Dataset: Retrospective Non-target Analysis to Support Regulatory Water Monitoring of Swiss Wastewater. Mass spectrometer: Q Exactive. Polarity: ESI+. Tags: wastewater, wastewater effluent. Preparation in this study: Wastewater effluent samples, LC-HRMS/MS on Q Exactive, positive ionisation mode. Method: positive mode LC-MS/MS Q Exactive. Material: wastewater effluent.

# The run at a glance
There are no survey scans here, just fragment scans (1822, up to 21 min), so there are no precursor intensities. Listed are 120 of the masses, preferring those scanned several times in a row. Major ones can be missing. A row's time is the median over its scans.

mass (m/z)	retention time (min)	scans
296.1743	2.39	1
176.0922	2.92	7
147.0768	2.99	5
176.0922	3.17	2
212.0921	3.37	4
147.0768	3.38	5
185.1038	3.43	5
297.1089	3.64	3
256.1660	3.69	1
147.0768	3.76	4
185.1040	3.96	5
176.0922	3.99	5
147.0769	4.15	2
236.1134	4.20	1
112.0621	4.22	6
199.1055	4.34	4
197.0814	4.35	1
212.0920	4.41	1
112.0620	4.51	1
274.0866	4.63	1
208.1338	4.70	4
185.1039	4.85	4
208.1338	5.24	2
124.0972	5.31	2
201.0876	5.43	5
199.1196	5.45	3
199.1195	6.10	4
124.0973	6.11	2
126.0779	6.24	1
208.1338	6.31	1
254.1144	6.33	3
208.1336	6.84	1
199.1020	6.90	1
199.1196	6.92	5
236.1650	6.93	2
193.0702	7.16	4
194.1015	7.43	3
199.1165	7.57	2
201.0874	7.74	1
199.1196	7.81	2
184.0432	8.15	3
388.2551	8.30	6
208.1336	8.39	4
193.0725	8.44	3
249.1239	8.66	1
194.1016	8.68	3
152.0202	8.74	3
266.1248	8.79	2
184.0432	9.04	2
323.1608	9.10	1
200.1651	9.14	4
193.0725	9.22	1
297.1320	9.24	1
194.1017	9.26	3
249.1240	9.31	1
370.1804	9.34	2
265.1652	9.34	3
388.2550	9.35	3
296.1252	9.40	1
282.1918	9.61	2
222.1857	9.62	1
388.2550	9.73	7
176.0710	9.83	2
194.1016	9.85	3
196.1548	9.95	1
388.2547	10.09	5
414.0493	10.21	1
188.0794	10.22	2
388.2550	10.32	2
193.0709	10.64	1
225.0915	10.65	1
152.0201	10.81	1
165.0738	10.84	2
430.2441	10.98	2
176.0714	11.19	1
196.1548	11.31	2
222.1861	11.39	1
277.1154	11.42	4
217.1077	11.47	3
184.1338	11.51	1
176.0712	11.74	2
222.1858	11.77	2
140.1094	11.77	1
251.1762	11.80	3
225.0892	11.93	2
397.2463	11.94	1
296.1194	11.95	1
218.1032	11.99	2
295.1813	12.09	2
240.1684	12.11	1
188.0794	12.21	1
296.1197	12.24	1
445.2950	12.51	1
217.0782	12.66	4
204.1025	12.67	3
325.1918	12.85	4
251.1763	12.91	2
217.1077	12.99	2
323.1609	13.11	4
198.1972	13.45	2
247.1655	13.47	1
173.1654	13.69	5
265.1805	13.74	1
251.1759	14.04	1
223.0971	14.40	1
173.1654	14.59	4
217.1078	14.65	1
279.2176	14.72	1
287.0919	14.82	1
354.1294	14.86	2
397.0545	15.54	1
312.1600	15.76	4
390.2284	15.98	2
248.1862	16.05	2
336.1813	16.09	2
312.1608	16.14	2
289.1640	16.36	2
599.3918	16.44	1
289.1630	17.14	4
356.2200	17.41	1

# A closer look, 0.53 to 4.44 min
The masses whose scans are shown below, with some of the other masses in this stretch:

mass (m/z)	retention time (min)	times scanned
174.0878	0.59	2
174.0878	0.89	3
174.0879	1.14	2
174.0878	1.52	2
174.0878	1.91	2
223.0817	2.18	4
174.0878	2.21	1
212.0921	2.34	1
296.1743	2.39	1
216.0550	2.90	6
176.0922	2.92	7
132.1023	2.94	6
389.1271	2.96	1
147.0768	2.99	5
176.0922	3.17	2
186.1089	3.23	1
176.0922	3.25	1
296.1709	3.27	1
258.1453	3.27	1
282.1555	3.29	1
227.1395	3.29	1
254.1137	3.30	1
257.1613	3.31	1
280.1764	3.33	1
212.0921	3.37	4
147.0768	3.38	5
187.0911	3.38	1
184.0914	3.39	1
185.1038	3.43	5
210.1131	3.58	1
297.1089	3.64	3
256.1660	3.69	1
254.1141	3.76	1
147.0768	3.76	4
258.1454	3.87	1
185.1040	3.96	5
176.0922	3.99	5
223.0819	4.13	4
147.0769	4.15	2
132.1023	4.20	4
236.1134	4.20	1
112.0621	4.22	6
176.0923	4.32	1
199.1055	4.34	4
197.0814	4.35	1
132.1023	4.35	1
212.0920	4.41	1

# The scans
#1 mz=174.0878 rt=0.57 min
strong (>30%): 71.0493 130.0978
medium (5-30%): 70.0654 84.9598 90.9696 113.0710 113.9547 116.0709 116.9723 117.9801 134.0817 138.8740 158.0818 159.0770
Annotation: Ion formula probably C6H12N3O3+. Confidence 0.71.
Possible structures for C6H11N3O3 [M+H]+ (probability):
- 2-oxoarginine, N=C(N)NCCCC(=O)C(=O)O: 33%
- other: 67%
Fragment ions:
- m/z 70.0654 C4H8N+ (C2H4N2O3 lost)
- m/z 71.0493 C4H7O+ (C2H5N3O2 lost)
- m/z 113.0710 C5H9N2O+ (CH3NO2 lost)
- m/z 116.0709 C5H10NO2+ (CH2N2O lost)
- m/z 130.0978 C5H12N3O+ (CO2 lost)
- m/z 134.0817 C5H12NO3+ (CN2 lost)

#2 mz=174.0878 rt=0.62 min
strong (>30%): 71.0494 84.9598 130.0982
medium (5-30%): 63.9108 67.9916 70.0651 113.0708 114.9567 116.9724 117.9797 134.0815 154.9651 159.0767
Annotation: Ion formula probably C6H12N3O3+. Confidence 0.71.
Possible structures for C6H11N3O3 [M+H]+ (probability):
- 2-oxoarginine, N=C(N)NCCCC(=O)C(=O)O: 33%
- other: 67%
Fragment ions:
- m/z 70.0651 C4H8N+ (C2H4N2O3 lost)
- m/z 71.0494 C4H7O+ (C2H5N3O2 lost)
- m/z 113.0708 C5H9N2O+ (CH3NO2 lost)
- m/z 130.0982 C5H12N3O+ (CO2 lost)
- m/z 134.0815 C5H12NO3+ (CN2 lost)

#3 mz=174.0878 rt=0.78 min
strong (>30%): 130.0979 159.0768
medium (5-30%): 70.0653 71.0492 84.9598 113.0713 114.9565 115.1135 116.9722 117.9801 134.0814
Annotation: Ion formula probably C6H12N3O3+. Confidence 0.71.
Possible structures for C6H11N3O3 [M+H]+ (probability):
- 2-oxoarginine, N=C(N)NCCCC(=O)C(=O)O: 33%
- other: 67%
Fragment ions:
- m/z 70.0653 C4H8N+ (C2H4N2O3 lost)
- m/z 71.0492 C4H7O+ (C2H5N3O2 lost)
- m/z 113.0713 C5H9N2O+ (CH3NO2 lost)
- m/z 130.0979 C5H12N3O+ (CO2 lost)
- m/z 134.0814 C5H12NO3+ (CN2 lost)

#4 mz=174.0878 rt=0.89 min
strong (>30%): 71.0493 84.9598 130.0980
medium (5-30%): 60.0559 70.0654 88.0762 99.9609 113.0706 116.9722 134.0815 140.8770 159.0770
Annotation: Ion formula probably C6H12N3O3+. Confidence 0.71.
Possible structures for C6H11N3O3 [M+H]+ (probability):
- 2-oxoarginine, N=C(N)NCCCC(=O)C(=O)O: 33%
- other: 67%
Fragment ions:
- m/z 70.0654 C4H8N+ (C2H4N2O3 lost)
- m/z 71.0493 C4H7O+ (C2H5N3O2 lost)
- m/z 88.0762 C4H10NO+ (C2H2N2O2 lost)
- m/z 113.0706 C5H9N2O+ (CH3NO2 lost)
- m/z 130.0980 C5H12N3O+ (CO2 lost)
- m/z 134.0815 C5H12NO3+ (CN2 lost)

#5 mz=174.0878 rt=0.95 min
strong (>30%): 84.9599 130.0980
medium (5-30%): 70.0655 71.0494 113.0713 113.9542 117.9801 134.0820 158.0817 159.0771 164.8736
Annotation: Ion formula probably C6H12N3O3+. Confidence 0.71.
Possible structures for C6H11N3O3 [M+H]+ (probability):
- 2-oxoarginine, N=C(N)NCCCC(=O)C(=O)O: 33%
- other: 67%
Fragment ions:
- m/z 70.0655 C4H8N+ (C2H4N2O3 lost)
- m/z 71.0494 C4H7O+ (C2H5N3O2 lost)
- m/z 113.0713 C5H9N2O+ (CH3NO2 lost)
- m/z 130.0980 C5H12N3O+ (CO2 lost)
- m/z 134.0820 C5H12NO3+ (CN2 lost)

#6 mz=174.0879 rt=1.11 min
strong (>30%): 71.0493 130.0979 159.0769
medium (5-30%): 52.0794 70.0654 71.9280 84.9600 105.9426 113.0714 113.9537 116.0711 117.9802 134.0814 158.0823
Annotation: Ion formula probably C6H12N3O3+. Confidence 0.71.
Possible structures for C6H11N3O3 [M+H]+ (probability):
- 2-oxoarginine, N=C(N)NCCCC(=O)C(=O)O: 33%
- other: 67%
Fragment ions:
- m/z 70.0654 C4H8N+ (C2H4N2O3 lost)
- m/z 71.0493 C4H7O+ (C2H5N3O2 lost)
- m/z 113.0714 C5H9N2O+ (CH3NO2 lost)
- m/z 116.0711 C5H10NO2+ (CH2N2O lost)
- m/z 130.0979 C5H12N3O+ (CO2 lost)
- m/z 134.0814 C5H12NO3+ (CN2 lost)

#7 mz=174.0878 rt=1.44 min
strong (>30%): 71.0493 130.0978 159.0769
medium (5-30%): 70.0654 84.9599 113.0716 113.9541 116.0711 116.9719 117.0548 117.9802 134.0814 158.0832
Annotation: Ion formula probably C6H12N3O3+. Confidence 0.71.
Possible structures for C6H11N3O3 [M+H]+ (probability):
- 2-oxoarginine, N=C(N)NCCCC(=O)C(=O)O: 33%
- other: 67%
Fragment ions:
- m/z 70.0654 C4H8N+ (C2H4N2O3 lost)
- m/z 71.0493 C4H7O+ (C2H5N3O2 lost)
- m/z 113.0716 C5H9N2O+ (CH3NO2 lost)
- m/z 116.0711 C5H10NO2+ (CH2N2O lost)
- m/z 117.0548 C5H9O3+ (CH3N3 lost)
- m/z 130.0978 C5H12N3O+ (CO2 lost)
- m/z 134.0814 C5H12NO3+ (CN2 lost)

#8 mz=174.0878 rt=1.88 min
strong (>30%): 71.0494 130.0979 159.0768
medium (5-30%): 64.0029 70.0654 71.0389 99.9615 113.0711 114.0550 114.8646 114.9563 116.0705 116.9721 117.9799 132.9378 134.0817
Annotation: Ion formula probably C6H12N3O3+. Confidence 0.71.
Possible structures for C6H11N3O3 [M+H]+ (probability):
- 2-oxoarginine, N=C(N)NCCCC(=O)C(=O)O: 33%
- other: 67%
Fragment ions:
- m/z 70.0654 C4H8N+ (C2H4N2O3 lost)
- m/z 71.0494 C4H7O+ (C2H5N3O2 lost)
- m/z 113.0711 C5H9N2O+ (CH3NO2 lost)
- m/z 114.0550 C5H8NO2+ (CH4N2O lost)
- m/z 116.0705 C5H10NO2+ (CH2N2O lost)
- m/z 130.0979 C5H12N3O+ (CO2 lost)
- m/z 134.0817 C5H12NO3+ (CN2 lost)

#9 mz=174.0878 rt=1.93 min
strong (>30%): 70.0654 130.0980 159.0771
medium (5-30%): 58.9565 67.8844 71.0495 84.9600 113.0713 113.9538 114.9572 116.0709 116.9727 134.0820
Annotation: Ion formula probably C6H12N3O3+. Confidence 0.71.
Possible structures for C6H11N3O3 [M+H]+ (probability):
- 2-oxoarginine, N=C(N)NCCCC(=O)C(=O)O: 33%
- other: 67%
Fragment ions:
- m/z 70.0654 C4H8N+ (C2H4N2O3 lost)
- m/z 71.0495 C4H7O+ (C2H5N3O2 lost)
- m/z 113.0713 C5H9N2O+ (CH3NO2 lost)
- m/z 116.0709 C5H10NO2+ (CH2N2O lost)
- m/z 130.0980 C5H12N3O+ (CO2 lost)
- m/z 134.0820 C5H12NO3+ (CN2 lost)

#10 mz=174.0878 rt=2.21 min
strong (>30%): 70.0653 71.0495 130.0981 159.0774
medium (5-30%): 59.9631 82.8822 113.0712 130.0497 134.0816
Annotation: Ion formula probably C6H12N3O3+. Confidence 0.71.
Possible structures for C6H11N3O3 [M+H]+ (probability):
- 2-oxoarginine, N=C(N)NCCCC(=O)C(=O)O: 33%
- other: 67%
Fragment ions:
- m/z 70.0653 C4H8N+ (C2H4N2O3 lost)
- m/z 71.0495 C4H7O+ (C2H5N3O2 lost)
- m/z 113.0712 C5H9N2O+ (CH3NO2 lost)
- m/z 130.0497 C5H8NO3+ (CH4N2 lost)
- m/z 130.0981 C5H12N3O+ (CO2 lost)
- m/z 134.0816 C5H12NO3+ (CN2 lost)

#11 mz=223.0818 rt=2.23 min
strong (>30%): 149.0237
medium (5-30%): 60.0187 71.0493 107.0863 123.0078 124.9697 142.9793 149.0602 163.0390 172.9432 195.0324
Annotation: Fragments with one fitting formula: 71.0493 C4H7O+. No confident formula. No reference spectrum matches.

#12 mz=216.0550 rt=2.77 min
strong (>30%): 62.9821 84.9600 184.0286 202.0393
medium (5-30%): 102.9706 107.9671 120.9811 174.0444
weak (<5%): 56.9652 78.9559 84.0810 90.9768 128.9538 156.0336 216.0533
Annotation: Probably not a sample metabolite as such: calcium adduct ion, CaC7H14NO4+. Confidence 0.68.

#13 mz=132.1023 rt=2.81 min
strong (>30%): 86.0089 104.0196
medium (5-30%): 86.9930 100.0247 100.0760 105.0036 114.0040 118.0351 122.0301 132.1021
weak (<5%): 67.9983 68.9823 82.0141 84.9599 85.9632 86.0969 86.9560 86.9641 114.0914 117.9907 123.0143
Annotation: Ion C6H14NO2+, likely [M+H]+ of C6H13NO2; structure open. Much of the strong signal is not assigned to this ion.

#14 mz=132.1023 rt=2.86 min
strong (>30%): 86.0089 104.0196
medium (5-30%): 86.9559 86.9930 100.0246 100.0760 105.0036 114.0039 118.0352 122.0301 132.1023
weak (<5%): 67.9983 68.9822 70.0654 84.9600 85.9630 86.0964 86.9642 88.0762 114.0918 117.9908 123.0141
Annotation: Ion C6H14NO2+, likely [M+H]+ of C6H13NO2; structure open. Much of the strong signal is not assigned to this ion.

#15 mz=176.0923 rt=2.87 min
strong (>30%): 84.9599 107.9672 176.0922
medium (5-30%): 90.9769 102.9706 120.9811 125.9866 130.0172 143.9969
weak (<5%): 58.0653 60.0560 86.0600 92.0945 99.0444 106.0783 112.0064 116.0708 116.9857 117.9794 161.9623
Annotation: Ion formula probably C7H14NO4+. This spectrum alone may not be enough to confirm it. Much of the strong signal is not assigned to this ion.

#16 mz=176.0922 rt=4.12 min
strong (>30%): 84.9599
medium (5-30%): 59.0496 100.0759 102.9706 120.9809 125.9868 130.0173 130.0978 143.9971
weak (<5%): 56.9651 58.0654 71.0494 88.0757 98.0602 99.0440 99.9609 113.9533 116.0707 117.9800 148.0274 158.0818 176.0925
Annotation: Ion formula probably C7H14NO4+.

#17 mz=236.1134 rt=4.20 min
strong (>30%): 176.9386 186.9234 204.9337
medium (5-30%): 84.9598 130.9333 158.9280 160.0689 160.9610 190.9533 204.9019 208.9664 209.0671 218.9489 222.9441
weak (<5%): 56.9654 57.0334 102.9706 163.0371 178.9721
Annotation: Likely inorganic or metal-containing ion. Confidence 0.80.

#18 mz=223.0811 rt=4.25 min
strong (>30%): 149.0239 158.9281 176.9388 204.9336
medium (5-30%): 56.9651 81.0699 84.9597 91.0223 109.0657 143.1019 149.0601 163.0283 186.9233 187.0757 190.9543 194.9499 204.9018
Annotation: Likely inorganic or metal-containing ion. This scan alone may not settle the call. Confidence 0.70.

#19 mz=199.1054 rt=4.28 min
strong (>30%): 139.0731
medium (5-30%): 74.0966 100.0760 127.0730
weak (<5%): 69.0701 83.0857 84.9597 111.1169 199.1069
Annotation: Ion formula probably C5H11N8O+. Confidence 0.64.
Possible structures for C5H10N8O [M+H]+ (probability):
- NC(=O)NCNc1nc(N)nc(N)n1 (in silico): 16%
- other: 84%

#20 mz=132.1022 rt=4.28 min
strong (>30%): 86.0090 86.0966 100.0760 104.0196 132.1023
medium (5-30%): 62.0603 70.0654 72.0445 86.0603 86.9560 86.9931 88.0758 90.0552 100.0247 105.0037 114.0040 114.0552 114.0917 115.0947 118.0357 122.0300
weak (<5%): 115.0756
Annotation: Ion C6H14NO2+, likely [M+H]+ of C6H13NO2; structure open.

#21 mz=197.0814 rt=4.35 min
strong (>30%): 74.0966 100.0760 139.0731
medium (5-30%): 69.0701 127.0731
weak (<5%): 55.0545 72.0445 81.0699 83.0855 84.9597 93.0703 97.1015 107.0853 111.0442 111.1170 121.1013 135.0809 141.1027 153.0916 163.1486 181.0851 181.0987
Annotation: Ion formula probably C10H13O4+. This spectrum alone may not be enough to confirm it. Much of the strong signal is not assigned to this ion.

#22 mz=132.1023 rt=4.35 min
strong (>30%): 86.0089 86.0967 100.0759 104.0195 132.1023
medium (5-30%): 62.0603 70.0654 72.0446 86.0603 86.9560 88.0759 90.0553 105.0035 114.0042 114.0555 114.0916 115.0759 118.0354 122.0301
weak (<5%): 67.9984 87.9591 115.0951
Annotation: Ion C6H14NO2+, likely [M+H]+ of C6H13NO2; structure open. Confidence 0.95.
Fragment ions:
- m/z 62.0603 C2H8NO+ (C4H6O lost)
- m/z 70.0654 C4H8N+ (C2H6O2 lost)
- m/z 72.0446 C3H6NO+ (C3H8O lost)
- m/z 86.0603 C4H8NO+ (C2H6O lost)
- m/z 86.0967 C5H12N+ (CH2O2 lost)
- m/z 88.0759 C4H10NO+ (C2H4O lost)
- m/z 90.0553 C3H8NO2+ (C3H6 lost)
- m/z 100.0759 C5H10NO+ (CH4O lost)
- m/z 114.0916 C6H12NO+ (H2O lost)
- m/z 115.0759 C6H11O2+ (NH3 lost)
- m/z 132.1023 C6H14NO2+ (precursor)

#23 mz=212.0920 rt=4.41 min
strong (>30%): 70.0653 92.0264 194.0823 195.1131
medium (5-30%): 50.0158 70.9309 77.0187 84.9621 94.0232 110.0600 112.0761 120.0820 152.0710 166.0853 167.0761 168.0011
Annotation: Mass differences fit H2O to 194.0823, CH2O2 to 166.0853, C2H4O2 to 152.0710. Fragments with one fitting formula: 152.0710 C8H10NO2+, 112.0761 C6H10NO+, 110.0600 C6H8NO+, 70.0653 C4H8N+. Possible markers: 70.0653 (proline immonium). No confident formula. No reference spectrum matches.

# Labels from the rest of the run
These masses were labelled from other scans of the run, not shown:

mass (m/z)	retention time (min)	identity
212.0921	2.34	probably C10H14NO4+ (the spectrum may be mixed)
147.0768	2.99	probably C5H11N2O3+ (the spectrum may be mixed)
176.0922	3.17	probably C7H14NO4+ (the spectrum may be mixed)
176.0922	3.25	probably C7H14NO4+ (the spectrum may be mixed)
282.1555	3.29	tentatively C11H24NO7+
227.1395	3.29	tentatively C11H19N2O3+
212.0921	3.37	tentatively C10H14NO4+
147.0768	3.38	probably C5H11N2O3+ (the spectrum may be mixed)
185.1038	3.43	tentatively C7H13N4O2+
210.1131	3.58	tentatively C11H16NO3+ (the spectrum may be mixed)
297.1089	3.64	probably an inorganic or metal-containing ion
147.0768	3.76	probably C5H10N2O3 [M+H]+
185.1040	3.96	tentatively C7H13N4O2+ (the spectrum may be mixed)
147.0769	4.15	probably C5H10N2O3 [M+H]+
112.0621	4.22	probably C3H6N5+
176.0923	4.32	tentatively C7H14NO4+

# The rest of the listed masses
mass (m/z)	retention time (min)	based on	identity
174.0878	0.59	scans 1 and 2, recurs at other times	tentatively C6H12N3O3+ (perhaps background, or a peak's tail)
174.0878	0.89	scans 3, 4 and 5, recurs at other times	tentatively C6H12N3O3+ (perhaps background, or a peak's tail)
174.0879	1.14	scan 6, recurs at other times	tentatively C6H12N3O3+ (perhaps background, or a peak's tail)
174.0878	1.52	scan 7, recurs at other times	tentatively C6H12N3O3+ (perhaps background, or a peak's tail)
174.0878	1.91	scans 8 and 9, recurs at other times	tentatively C6H12N3O3+ (perhaps background, or a peak's tail)
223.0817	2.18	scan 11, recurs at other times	unknown (perhaps background, or a peak's tail)
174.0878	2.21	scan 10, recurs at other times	tentatively C6H12N3O3+ (perhaps background, or a peak's tail)
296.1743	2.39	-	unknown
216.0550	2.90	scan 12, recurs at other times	probably a calcium adduct ion (perhaps background, or a peak's tail)
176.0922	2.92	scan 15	tentatively C7H14NO4+ (the spectrum may be mixed)
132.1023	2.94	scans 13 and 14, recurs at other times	probably C6H13NO2 [M+H]+ (the spectrum may be mixed) (perhaps background, or a peak's tail)
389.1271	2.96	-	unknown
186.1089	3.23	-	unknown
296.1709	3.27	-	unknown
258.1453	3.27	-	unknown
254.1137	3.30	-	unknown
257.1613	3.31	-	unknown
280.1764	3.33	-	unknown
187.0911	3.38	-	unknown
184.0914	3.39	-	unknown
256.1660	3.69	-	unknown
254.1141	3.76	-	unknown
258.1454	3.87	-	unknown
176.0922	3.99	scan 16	tentatively C7H14NO4+
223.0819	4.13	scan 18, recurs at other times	probably an inorganic or metal-containing ion (perhaps background, or a peak's tail)
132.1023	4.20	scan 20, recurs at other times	probably C6H13NO2 [M+H]+ (perhaps background, or a peak's tail)
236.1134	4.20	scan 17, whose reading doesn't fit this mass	unknown
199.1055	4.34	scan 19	tentatively C5H11N8O+
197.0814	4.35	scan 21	tentatively C10H13O4+ (the spectrum may be mixed)
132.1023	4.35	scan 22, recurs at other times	probably C6H13NO2 [M+H]+ (perhaps background, or a peak's tail)
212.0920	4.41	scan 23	unknown